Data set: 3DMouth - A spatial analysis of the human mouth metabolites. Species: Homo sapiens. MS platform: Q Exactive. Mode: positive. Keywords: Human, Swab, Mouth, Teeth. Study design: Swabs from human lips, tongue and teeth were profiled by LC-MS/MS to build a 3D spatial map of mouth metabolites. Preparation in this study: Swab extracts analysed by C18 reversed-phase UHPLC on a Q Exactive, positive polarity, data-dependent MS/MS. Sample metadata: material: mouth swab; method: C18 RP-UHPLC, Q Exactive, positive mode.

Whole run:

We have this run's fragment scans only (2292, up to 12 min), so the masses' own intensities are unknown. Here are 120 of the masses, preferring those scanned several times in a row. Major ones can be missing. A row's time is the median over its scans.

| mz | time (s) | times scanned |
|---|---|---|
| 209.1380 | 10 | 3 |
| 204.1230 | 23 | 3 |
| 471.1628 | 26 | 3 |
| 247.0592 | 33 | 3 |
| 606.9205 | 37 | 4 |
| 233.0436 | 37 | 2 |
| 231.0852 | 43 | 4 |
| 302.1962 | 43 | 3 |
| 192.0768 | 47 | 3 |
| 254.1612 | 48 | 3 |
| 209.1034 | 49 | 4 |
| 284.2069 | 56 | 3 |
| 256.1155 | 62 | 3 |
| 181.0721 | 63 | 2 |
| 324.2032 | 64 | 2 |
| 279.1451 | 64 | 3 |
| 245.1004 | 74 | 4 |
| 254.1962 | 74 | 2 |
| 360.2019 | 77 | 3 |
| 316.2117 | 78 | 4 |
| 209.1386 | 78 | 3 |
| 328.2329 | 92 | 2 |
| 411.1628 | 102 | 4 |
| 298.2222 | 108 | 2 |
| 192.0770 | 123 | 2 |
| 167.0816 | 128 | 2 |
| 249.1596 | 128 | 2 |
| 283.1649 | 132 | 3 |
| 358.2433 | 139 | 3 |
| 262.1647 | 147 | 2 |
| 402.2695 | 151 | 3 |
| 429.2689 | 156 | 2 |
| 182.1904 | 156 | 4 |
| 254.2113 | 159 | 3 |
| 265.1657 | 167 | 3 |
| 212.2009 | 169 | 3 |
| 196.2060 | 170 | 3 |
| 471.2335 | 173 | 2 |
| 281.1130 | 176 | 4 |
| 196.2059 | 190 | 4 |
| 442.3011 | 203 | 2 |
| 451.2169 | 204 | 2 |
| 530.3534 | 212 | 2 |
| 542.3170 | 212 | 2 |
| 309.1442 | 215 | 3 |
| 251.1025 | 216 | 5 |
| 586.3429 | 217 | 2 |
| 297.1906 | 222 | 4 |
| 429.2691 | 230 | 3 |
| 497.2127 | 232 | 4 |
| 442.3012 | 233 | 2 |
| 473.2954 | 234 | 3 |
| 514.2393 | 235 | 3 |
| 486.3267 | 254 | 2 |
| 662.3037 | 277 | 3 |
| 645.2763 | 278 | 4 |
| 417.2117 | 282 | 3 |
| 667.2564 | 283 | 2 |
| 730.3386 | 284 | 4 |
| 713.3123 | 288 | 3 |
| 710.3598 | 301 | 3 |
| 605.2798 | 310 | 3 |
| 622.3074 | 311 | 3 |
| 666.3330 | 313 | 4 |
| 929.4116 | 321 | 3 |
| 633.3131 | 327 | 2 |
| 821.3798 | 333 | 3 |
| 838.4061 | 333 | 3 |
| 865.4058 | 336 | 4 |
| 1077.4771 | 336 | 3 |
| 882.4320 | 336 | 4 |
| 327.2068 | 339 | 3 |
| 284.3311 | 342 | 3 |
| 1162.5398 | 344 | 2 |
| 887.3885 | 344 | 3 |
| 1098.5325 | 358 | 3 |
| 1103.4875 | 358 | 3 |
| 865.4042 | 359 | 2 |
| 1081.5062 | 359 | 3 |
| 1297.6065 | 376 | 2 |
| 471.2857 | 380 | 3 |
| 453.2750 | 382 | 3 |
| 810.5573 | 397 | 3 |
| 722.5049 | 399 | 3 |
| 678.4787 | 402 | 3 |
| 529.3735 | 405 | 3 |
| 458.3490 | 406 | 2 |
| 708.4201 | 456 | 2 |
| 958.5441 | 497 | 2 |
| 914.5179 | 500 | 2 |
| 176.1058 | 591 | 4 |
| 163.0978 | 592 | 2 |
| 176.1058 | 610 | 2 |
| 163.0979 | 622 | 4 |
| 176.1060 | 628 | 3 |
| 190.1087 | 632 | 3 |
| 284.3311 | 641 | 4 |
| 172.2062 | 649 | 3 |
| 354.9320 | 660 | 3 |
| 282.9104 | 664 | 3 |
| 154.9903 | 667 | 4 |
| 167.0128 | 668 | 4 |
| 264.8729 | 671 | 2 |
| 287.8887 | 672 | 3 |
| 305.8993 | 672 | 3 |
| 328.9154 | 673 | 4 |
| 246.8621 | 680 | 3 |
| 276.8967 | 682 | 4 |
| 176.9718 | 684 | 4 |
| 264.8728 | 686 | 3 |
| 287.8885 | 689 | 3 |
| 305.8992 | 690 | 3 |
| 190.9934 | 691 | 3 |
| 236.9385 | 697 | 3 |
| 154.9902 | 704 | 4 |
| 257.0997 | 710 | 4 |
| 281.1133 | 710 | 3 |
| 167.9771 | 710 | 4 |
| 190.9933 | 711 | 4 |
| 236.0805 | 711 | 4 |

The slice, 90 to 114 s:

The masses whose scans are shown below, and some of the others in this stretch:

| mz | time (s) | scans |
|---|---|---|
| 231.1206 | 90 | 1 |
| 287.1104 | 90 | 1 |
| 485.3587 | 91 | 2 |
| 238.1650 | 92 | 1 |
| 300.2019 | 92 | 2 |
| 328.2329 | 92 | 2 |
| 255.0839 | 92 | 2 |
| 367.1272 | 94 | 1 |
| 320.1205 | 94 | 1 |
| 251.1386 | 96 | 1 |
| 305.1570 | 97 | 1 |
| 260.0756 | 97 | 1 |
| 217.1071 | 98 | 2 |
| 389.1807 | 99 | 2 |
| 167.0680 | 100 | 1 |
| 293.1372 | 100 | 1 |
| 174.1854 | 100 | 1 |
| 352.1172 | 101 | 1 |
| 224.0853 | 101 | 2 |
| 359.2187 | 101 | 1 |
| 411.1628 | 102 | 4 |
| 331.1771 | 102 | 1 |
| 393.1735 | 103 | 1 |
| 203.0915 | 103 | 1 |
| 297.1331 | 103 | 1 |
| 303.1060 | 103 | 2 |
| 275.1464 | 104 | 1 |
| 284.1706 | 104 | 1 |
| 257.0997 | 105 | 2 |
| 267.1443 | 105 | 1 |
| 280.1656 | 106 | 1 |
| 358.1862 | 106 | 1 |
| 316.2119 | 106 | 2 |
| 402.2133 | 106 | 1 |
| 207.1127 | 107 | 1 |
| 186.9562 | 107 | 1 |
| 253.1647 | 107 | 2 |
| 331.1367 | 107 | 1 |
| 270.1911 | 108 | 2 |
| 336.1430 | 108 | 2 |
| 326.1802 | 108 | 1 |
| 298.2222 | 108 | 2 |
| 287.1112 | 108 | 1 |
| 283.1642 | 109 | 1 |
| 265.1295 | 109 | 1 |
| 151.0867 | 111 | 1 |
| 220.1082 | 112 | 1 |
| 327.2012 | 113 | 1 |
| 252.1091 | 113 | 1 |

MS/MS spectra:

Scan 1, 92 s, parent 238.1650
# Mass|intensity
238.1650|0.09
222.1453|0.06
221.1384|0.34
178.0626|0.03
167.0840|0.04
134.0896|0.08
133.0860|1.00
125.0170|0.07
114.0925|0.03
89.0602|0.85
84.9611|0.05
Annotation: The ion is C10H24NO5+.

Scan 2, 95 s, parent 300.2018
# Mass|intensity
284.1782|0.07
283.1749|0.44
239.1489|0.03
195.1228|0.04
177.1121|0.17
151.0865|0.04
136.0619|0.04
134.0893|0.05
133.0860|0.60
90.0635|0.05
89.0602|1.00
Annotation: Peaks explained: 283.1749 C12H27O7+, 89.0602 C4H9O2+. [M+NH4]+ of C12H26O7: Hexaethylene glycol, OCCOCCOCCOCCOCCOCCO. Likely class: Organooxygen compounds.
Candidates for C12H26O7 [M+NH4]+, with the chance of each:
Hexaethylene glycol, OCCOCCOCCOCCOCCOCCO 93%
not listed 7%

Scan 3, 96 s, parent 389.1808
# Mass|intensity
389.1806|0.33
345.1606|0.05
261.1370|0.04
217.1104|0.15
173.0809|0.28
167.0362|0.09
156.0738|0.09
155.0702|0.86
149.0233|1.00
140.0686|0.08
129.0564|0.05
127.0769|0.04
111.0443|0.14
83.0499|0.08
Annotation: Fragment formulas: 173.0809 C8H13O4+, 149.0233 C8H5O3+, 111.0443 C6H7O2+. [M+H]+ of C18H28O9; best candidate, uncertain: 1,4,7,14,17-pentaoxacyclotricosane-8,13,18,23-tetrone, O=C1CCCCC(=O)OCCOC(=O)CCCCC(=O)OCCOCCO1.
Candidates for C18H28O9 [M+H]+, with the chance of each:
1,4,7,14,17-pentaoxacyclotricosane-8,13,18,23-tetrone, O=C1CCCCC(=O)OCCOC(=O)CCCCC(=O)OCCOCCO1 65%
not listed 35%

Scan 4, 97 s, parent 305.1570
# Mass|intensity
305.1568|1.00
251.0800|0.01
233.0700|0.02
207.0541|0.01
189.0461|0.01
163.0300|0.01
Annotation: Elutes with scan 2, and the two masses fit one molecule, C12H26O7, as [M+NH4]+ there and [M+Na]+ here. So this ion is probably C12H26NaO7+.

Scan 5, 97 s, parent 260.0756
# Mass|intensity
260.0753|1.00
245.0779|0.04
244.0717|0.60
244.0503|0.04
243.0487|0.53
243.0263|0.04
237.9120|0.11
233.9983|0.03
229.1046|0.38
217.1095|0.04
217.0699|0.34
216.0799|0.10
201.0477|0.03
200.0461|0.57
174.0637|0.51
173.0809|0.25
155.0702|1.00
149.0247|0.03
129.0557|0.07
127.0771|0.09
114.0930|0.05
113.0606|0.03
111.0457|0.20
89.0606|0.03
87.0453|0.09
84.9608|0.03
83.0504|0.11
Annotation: Ion C9H11N5NaO3+, likely [M+Na]+ of C9H11N5O3; structure open. Another ion of the same compound would help confirm this.

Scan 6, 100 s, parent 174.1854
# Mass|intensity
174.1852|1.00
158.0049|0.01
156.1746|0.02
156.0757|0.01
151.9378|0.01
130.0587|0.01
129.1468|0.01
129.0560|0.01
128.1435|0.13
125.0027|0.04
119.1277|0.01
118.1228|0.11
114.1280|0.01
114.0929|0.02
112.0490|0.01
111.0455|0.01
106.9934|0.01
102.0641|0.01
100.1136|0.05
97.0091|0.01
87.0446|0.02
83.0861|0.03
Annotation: Assigned ions: 128.1435 C8H18N+, 118.1228 C6H16NO+, 83.0861 C6H11+. Ion C10H24NO+, likely [M+H]+ of C10H23NO; structure open.

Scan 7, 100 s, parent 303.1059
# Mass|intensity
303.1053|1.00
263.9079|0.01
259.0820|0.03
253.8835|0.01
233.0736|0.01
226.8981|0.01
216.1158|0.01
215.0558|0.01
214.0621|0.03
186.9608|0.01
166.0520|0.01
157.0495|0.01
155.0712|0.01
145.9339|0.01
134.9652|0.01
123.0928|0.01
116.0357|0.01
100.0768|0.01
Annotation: Ion formula probably C11H20NaO8+. This scan alone may not settle the call.

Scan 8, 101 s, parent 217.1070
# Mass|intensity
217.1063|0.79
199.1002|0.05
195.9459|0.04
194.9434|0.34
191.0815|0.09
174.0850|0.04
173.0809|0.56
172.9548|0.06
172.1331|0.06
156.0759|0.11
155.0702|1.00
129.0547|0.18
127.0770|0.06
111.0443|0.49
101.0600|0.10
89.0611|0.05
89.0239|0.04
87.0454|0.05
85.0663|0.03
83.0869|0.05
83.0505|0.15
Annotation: Assigned ions: 173.0809 C8H13O4+, 129.0547 C6H9O3+, 111.0443 C6H7O2+, 101.0600 C5H9O2+, 87.0454 C4H7O2+, 83.0505 C5H7O+. Tentatively Lactone G (AA-DEG), O=C1CCCCC(=O)OCCOCCO1 or a related isomer (C10H16O5, [M+H]+).
Candidates for C10H16O5 [M+H]+, with the chance of each:
Lactone G (AA-DEG), O=C1CCCCC(=O)OCCOCCO1 45%
not listed 55%

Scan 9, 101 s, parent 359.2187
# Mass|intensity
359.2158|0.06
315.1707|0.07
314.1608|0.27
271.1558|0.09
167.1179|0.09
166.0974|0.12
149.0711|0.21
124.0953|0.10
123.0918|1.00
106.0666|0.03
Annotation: Fragment formulas: 314.1608 C16H20N5O2+, 271.1558 C15H19N4O+, 167.1179 C9H15N2O+, 166.0974 C8H12N3O+, 149.0711 C8H9N2O+, 123.0918 C7H11N2+. Ion formula probably C18H27N6O2+.

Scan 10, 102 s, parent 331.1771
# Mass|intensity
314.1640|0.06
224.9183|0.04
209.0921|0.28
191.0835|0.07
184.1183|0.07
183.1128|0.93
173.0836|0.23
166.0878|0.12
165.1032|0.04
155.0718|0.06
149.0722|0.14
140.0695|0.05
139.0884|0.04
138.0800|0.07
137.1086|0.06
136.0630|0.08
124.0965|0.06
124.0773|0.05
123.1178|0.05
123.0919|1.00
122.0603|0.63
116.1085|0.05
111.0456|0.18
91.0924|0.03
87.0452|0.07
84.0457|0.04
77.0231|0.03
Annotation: Formula candidates: C17H23N4O3+ 0.35. By mass alone: 166.0878 C9H12NO2+, 137.1086 C8H13N2+, 123.0919 C7H11N2+, 87.0452 C4H7O2+.

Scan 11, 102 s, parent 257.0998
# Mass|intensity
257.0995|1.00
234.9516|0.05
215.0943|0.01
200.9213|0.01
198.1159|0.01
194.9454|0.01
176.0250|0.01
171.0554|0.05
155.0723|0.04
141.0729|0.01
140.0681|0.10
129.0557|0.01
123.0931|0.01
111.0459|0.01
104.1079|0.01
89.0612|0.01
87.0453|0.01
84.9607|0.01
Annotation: The ion is C10H18NaO6+. Another ion of the same compound would help confirm this.

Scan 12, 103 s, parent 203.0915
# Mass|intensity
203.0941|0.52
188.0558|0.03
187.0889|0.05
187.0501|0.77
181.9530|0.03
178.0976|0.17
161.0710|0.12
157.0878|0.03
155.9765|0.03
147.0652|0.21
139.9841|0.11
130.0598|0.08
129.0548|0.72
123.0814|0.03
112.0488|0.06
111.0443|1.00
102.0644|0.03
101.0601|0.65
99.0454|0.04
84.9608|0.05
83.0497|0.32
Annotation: The ion is C9H15O5+. This scan alone may not settle the call.
Candidates, with the chance of each:
6-(2,3-dihydroxypropoxy)-6-oxohexanoic acid, O=C(O)CCCCC(=O)OCC(O)CO as [M+H-H2O]+ 8%
6-(oxiran-2-ylmethoxy)-6-oxohexanoic acid, O=C(O)CCCCC(=O)OCC1CO1 as [M+H]+ 3%
O=C1CCCCC(=O)OCC(O)CO1 as [M+H]+ (in silico) 3%
not listed 86%

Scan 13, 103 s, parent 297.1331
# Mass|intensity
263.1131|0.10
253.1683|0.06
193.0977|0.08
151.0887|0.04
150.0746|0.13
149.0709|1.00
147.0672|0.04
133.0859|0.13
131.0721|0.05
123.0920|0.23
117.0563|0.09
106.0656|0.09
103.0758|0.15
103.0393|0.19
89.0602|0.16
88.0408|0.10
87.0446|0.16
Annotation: Ion formula probably C15H21O6+. This spectrum alone may not be enough to confirm it. Some main peaks are unassigned, so the spectrum may be mixed.

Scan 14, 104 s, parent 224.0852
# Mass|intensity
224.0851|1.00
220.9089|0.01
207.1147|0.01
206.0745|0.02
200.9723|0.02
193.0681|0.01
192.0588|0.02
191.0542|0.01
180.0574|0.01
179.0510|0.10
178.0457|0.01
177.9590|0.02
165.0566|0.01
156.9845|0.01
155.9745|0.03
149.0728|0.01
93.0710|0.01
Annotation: Reads as calcium adduct ion (CaC8H21O2Cl+).

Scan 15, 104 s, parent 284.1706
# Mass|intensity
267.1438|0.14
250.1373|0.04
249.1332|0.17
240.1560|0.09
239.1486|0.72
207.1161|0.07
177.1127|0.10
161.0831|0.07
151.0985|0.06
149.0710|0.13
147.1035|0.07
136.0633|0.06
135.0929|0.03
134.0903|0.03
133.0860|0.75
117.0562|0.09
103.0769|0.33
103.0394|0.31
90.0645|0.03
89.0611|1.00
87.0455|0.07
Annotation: Ion C11H26NO7+, likely [M+NH4]+ of C11H22O7; structure open. This scan alone may not settle the call.

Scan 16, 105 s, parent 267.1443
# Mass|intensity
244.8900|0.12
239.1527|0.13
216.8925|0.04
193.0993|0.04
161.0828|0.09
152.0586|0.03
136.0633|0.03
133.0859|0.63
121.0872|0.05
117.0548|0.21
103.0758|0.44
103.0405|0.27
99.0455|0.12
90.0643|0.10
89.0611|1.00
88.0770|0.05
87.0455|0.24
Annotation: Elutes with scan 15, and together they fit one molecule, C11H22O7, as [M+NH4]+ there and [M+H]+ here. The ion is then C11H23O7+.

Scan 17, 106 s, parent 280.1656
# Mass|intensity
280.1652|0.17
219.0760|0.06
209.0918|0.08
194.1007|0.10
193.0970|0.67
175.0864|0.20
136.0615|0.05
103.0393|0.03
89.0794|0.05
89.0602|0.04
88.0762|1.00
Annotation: Assigned product ions: 193.0970 C10H13N2O2+, 88.0762 C4H10NO+. Ion C14H22N3O3+, likely [M+H]+ of C14H21N3O3; structure open.

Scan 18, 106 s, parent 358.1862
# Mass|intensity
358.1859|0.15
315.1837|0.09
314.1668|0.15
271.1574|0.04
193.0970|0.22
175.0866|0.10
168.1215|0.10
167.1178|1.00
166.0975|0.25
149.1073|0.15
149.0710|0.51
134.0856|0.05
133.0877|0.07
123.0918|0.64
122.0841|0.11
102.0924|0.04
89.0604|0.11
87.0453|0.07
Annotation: Assigned ions: 167.1178 C9H15N2O+, 123.0918 C7H11N2+. Ion C18H24N5O3+, likely [M+H]+ of C18H23N5O3; structure open.

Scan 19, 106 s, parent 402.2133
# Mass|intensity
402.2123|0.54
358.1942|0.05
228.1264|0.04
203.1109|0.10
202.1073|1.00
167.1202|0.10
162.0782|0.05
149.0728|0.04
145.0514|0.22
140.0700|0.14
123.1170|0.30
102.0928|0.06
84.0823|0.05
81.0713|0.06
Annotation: Ion C19H32NO8+, likely [M+H]+ of C19H31NO8; structure open. Likely class: Carboxylic acids and derivatives. This scan alone may not settle the call.
Candidates for C19H31NO8 [M+H]+, with the chance of each:
CC1(C)CC(OC(=O)CCC(=O)O)CC(C)(C)N1CCOC(=O)CCC(=O)O (in silico) 20%
not listed 80%

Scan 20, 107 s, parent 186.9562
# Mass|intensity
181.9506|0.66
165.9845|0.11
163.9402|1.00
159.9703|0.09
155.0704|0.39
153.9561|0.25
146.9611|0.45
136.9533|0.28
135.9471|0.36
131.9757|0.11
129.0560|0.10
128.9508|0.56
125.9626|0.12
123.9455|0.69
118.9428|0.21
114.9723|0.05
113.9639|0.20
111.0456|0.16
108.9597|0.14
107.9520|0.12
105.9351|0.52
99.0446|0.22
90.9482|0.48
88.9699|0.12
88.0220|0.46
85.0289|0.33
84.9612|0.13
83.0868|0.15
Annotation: Likely inorganic or metal-containing ion.

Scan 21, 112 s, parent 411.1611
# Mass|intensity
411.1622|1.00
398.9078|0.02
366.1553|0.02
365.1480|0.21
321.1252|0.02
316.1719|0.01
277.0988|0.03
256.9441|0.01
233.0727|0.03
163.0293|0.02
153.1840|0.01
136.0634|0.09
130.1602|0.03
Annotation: Ion formula probably C16H23N6O7+. This scan alone may not settle the call.

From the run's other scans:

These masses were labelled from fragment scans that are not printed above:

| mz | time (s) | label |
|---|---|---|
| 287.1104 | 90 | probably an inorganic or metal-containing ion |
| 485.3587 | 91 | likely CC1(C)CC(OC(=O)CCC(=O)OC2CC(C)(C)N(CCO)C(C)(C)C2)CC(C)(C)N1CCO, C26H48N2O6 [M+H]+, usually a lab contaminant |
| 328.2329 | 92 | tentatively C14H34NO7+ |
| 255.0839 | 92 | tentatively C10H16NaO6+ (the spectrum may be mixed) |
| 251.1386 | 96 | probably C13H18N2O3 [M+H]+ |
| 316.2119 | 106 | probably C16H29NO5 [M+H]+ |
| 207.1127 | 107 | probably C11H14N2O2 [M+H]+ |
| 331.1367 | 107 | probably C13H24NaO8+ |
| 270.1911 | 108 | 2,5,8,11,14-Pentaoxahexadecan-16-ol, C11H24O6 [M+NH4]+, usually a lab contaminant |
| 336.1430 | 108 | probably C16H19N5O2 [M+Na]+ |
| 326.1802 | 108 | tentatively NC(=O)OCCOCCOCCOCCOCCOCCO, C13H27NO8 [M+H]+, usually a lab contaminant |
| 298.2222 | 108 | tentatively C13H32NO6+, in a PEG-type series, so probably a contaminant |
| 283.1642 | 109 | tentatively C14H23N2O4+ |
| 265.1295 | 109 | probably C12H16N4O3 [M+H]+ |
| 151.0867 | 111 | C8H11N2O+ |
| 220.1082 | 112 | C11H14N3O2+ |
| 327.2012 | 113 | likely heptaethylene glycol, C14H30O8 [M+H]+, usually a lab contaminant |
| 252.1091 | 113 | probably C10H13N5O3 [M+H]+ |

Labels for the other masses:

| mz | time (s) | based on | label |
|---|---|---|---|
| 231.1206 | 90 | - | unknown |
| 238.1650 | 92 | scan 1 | C10H24NO5+ |
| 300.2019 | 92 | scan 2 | Hexaethylene glycol, C12H26O7 [M+NH4]+, usually a lab contaminant |
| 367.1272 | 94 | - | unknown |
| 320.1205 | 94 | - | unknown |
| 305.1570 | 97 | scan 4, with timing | probably [M+Na]+ of the molecule that gives 300.2019 (Hexaethylene glycol), usually a lab contaminant |
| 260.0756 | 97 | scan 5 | probably C9H11N5O3 [M+Na]+ |
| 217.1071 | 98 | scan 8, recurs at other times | tentatively Lactone G (AA-DEG) or an isomer, C10H16O5 [M+H]+, usually a lab contaminant (perhaps background, or a peak's tail) |
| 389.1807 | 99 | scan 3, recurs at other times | tentatively 1,4,7,14,17-pentaoxacyclotricosane-8,13,18,23-tetrone, C18H28O9 [M+H]+, usually a lab contaminant (perhaps background, or a peak's tail) |
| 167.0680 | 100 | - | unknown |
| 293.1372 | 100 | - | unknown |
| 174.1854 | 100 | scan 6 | probably C10H23NO [M+H]+ |
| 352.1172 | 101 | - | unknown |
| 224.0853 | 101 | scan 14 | probably a calcium adduct ion |
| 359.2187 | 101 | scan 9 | tentatively C18H27N6O2+ |
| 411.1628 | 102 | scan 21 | tentatively C16H23N6O7+ |
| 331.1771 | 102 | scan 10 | unknown |
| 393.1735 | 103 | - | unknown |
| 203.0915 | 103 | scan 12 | probably C9H15O5+ |
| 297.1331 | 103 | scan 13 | tentatively C15H21O6+ (the spectrum may be mixed) |
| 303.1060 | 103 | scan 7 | tentatively C11H20NaO8+ |
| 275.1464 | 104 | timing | probably [M+Na]+ of the molecule that gives 270.1911 (2,5,8,11,14-Pentaoxahexadecan-16-ol), usually a lab contaminant |
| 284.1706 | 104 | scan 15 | probably C11H22O7 [M+NH4]+ |
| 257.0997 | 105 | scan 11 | probably C10H18NaO6+ |
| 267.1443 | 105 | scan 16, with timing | probably [M+H]+ of the molecule that gives 284.1706 (C11H22O7) |
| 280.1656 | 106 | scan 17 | probably C14H21N3O3 [M+H]+ |
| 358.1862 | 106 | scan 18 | probably C18H23N5O3 [M+H]+ |
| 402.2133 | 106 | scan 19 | probably C19H31NO8 [M+H]+ |
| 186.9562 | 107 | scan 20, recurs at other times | probably an inorganic or metal-containing ion (perhaps background, or a peak's tail) |
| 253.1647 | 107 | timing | probably [M+H]+ of the molecule that gives 270.1911 (2,5,8,11,14-Pentaoxahexadecan-16-ol), usually a lab contaminant |
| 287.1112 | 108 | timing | probably [M+Na]+ of the molecule that gives 265.1295 (C12H16N4O3) |

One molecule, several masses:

- At 92 s, 2 masses probably come from one molecule, Hexaethylene glycol (C12H26O7), usually a lab contaminant: 300.2019 [M+NH4]+ and 305.1570 [M+Na]+.
- At 104 s, 2 masses probably come from one molecule, C11H22O7: 284.1706 [M+NH4]+ and 267.1443 [M+H]+.
- At 108 s, 3 masses probably come from one molecule, 2,5,8,11,14-Pentaoxahexadecan-16-ol (C11H24O6), usually a lab contaminant: 270.1911 [M+NH4]+, 253.1647 [M+H]+ and 275.1464 [M+Na]+.
- At 109 s, 2 masses probably come from one molecule, C12H16N4O3: 265.1295 [M+H]+ and 287.1112 [M+Na]+.